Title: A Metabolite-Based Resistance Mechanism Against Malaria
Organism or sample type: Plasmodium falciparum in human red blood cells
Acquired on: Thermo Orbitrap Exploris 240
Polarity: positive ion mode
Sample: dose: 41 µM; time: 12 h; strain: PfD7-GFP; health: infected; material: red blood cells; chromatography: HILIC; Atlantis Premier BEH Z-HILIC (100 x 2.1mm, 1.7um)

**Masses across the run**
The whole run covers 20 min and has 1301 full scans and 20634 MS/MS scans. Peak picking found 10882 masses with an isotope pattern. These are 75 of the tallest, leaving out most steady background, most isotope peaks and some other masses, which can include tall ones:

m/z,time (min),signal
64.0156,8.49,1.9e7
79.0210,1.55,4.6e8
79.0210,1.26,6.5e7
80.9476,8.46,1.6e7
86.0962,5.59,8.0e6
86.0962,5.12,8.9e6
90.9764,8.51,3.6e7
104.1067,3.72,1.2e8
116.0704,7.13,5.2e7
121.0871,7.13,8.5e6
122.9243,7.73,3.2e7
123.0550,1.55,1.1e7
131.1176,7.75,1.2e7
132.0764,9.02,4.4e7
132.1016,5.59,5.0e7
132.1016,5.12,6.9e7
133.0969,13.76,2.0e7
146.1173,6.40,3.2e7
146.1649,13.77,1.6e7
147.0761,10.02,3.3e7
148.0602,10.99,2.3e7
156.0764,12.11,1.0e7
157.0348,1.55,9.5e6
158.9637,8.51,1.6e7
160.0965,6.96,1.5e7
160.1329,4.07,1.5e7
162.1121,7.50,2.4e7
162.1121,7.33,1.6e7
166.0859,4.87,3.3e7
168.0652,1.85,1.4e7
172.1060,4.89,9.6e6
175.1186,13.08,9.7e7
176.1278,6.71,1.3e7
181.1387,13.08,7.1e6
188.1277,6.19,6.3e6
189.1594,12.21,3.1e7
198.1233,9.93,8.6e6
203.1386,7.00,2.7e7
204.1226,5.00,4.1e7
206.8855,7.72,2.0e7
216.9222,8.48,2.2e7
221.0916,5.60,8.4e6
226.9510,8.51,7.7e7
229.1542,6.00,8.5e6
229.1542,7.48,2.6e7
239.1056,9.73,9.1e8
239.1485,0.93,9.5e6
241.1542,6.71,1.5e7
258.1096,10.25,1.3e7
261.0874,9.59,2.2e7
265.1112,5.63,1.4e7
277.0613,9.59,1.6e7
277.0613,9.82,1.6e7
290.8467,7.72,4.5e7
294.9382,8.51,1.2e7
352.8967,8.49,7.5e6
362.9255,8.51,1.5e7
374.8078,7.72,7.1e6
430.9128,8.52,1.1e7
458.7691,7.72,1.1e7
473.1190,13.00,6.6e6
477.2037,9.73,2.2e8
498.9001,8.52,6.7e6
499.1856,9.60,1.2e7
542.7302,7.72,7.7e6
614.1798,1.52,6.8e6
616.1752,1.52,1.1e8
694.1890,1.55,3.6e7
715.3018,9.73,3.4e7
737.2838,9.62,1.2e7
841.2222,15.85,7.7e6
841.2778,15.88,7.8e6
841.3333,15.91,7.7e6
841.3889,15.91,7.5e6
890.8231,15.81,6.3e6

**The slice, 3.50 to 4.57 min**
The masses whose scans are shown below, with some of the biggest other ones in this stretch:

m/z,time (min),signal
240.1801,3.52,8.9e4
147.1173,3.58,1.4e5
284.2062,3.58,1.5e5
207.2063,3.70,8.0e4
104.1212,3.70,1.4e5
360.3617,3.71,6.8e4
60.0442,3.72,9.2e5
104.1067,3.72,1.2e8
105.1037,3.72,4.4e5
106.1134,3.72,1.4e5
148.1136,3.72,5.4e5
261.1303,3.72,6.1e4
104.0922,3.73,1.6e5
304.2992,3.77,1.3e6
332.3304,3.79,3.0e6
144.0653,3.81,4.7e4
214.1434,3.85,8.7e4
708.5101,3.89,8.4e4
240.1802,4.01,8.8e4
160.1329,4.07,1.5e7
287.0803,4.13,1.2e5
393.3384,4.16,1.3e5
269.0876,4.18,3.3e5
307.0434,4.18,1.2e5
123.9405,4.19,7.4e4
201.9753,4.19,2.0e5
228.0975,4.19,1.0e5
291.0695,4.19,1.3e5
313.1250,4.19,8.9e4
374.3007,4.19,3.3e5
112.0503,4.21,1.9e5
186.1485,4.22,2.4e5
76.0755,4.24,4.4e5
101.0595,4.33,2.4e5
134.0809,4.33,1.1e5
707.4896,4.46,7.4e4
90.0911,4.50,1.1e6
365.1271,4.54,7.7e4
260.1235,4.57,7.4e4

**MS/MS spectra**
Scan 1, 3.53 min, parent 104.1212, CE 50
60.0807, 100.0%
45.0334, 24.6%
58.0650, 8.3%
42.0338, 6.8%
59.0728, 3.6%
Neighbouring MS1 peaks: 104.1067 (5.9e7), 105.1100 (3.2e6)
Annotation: Unassigned. The spectrum may be mixed.

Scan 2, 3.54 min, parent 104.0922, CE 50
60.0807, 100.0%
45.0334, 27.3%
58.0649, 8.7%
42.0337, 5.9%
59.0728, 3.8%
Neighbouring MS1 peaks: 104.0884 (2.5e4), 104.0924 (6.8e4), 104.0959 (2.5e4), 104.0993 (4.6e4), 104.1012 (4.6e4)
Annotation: Low-mass fragments fit 58.0649 C3H8N+. The spectrum may be mixed.

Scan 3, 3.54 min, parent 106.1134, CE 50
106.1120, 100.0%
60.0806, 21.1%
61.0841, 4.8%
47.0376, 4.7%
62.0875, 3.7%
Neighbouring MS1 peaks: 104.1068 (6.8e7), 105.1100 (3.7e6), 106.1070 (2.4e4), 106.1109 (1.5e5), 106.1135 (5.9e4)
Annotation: Ion formula C5H14NO+; adduct and structure open. The selected precursor is its M+2 isotope peak. Estimated probability 0.96.

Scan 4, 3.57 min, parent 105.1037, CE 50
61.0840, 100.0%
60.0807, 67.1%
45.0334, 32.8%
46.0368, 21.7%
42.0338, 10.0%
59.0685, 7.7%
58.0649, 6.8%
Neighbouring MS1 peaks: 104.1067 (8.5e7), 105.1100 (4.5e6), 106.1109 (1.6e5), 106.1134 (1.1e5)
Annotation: Low-mass fragments fit 60.0807 C3H10N+, 58.0649 C3H8N+, 45.0334 C2H5O+. The spectrum may be mixed.

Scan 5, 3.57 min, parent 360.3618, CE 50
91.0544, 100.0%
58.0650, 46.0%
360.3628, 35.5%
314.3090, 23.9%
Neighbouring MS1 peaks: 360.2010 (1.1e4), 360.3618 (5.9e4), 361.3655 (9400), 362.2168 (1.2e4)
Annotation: Assigned product ions: 91.0544 C7H7+, 58.0650 C3H8N+. Likely Cetalkonium, CCCCCCCCCCCCCCCC[N+](C)(C)Cc1ccccc1 or a close isomer (C25H46N, [M]+). Estimated probability 0.76. Class: Benzene and substituted derivatives.

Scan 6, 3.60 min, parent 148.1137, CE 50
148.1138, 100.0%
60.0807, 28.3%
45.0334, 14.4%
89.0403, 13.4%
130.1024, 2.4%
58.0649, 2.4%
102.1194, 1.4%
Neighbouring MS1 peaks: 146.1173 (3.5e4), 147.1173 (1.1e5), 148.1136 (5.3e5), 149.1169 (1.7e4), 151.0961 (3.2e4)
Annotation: Mass differences fit C3H9N to 89.0403. Low-mass fragments fit 60.0807 C3H10N+, 58.0649 C3H8N+.

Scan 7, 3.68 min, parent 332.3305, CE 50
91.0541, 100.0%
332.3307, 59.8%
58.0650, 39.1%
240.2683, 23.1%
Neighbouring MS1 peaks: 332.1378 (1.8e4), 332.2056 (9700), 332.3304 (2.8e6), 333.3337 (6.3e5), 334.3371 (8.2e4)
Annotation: Peaks explained: 240.2683 C16H34N+, 91.0541 C7H7+, 58.0650 C3H8N+. [M]+ of C23H42N: Benzyl-dimethyl-tetradecylammonium, CCCCCCCCCCCCCC[N+](C)(C)Cc1ccccc1, or an isomer much like it. Estimated probability 0.97.

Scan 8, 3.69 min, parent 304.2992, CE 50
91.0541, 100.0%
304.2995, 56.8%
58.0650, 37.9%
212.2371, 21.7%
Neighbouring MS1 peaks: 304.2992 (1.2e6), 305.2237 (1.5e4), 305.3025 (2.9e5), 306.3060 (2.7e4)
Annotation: Fragments: 212.2371 C14H30N+, 91.0541 C7H7+, 58.0650 C3H8N+. [M]+ of C21H38N: Benzododecinium, CCCCCCCCCCCC[N+](C)(C)Cc1ccccc1, or an isomer much like it. Estimated probability 0.97.

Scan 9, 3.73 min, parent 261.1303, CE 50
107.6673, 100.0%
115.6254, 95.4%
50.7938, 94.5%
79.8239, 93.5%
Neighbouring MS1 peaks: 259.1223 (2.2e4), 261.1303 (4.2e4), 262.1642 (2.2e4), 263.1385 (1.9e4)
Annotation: Ion formula C10H22NaO6+; adduct and structure open. Another ion of the same compound would help confirm this. Some main peaks are unassigned, so the spectrum may be mixed.

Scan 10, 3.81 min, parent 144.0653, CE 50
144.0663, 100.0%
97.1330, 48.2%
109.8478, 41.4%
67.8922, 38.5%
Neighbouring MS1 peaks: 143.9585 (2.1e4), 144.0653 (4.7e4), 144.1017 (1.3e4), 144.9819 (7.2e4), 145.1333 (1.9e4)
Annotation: Best ion formula, uncertain: C6H10NO3+.

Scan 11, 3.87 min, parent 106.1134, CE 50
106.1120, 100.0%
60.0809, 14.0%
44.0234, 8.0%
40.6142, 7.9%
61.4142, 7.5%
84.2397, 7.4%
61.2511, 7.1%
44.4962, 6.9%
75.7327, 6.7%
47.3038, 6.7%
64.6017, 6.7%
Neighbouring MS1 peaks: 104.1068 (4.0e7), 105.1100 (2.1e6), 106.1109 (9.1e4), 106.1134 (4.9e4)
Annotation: Best ion formula, uncertain: C5H14NO+. The selected precursor is its M+2 isotope peak.

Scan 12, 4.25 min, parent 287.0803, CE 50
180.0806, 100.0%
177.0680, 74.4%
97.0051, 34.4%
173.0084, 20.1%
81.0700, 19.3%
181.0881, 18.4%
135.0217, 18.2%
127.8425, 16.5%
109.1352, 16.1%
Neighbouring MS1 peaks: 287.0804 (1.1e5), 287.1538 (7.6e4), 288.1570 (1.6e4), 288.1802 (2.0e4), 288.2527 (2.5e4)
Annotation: Best ion formula, uncertain: C9H21O6P2+. A better scan would help confirm this. Some main peaks are unassigned, so the spectrum may be mixed.

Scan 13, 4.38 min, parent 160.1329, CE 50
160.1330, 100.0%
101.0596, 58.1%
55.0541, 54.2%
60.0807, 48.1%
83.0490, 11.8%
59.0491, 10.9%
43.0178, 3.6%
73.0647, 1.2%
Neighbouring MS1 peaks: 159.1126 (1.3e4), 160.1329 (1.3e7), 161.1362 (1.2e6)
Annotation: Assigned ions: 101.0596 C5H9O2+, 55.0541 C4H7+. Ion formula C8H18NO2+; adduct and structure open. Estimated probability 1.00.

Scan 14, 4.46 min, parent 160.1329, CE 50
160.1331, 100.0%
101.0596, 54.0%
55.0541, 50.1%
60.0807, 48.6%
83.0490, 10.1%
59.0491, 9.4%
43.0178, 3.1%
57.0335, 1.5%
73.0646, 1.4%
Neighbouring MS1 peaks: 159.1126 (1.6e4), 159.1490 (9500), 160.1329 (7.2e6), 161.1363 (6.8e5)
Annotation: Fragments: 101.0596 C5H9O2+, 55.0541 C4H7+. Ion formula C8H18NO2+; adduct and structure open. Estimated probability 1.00.

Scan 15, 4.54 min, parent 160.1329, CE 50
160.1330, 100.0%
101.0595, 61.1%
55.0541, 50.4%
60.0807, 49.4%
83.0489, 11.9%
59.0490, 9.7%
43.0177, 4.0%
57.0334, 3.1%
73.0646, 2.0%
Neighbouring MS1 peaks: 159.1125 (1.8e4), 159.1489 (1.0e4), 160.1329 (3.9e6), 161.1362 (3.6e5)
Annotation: Fragment formulas: 101.0595 C5H9O2+, 83.0489 C5H7O+, 60.0807 C3H10N+, 55.0541 C4H7+. Ion formula C8H18NO2+; adduct and structure open. Estimated probability 1.00.

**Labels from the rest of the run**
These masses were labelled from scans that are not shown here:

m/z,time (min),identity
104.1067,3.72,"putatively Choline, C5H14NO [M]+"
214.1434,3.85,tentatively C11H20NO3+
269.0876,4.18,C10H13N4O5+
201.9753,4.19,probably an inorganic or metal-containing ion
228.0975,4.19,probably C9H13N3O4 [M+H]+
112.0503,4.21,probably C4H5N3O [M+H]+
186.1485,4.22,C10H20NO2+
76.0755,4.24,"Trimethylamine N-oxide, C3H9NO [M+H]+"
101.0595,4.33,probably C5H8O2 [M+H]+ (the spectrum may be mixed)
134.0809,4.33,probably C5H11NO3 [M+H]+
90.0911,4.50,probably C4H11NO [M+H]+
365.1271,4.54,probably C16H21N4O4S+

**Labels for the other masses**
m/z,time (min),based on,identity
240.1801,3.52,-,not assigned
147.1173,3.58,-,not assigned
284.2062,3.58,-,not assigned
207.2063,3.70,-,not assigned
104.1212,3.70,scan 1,not assigned
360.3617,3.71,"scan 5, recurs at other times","likely Cetalkonium or an isomer, C25H46N [M]+, usually a lab contaminant (perhaps background, or a peak's tail)"
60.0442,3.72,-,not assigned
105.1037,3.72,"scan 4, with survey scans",probably an isotope peak of 104.1067
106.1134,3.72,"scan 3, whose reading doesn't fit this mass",not assigned
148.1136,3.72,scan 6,not assigned
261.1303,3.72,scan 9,probably C10H22NaO6+ (the spectrum may be mixed)
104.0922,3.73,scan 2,not assigned
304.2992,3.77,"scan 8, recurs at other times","Benzododecinium or an isomer, C21H38N [M]+, usually a lab contaminant (perhaps background, or a peak's tail)"
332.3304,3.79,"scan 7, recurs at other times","Benzyl-dimethyl-tetradecylammonium or an isomer, C23H42N [M]+, usually a lab contaminant (perhaps background, or a peak's tail)"
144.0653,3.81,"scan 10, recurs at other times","tentatively C6H10NO3+ (perhaps background, or a peak's tail)"
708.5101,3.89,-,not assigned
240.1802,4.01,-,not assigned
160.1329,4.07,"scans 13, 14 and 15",C8H18NO2+
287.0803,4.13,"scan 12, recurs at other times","tentatively C9H21O6P2+ (the spectrum may be mixed) (perhaps background, or a peak's tail)"
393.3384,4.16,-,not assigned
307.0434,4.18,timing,probably [M+K]+ of the molecule that gives 269.0876 (C10H12N4O5)
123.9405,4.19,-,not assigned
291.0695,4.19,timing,probably [M+Na]+ of the molecule that gives 269.0876 (C10H12N4O5)
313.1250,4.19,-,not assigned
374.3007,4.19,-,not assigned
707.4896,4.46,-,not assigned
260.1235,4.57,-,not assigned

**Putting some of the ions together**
- At 4.18 min, 3 masses probably come from one molecule, C10H12N4O5: 269.0876 [M+H]+, 291.0695 [M+Na]+ and 307.0434 [M+K]+.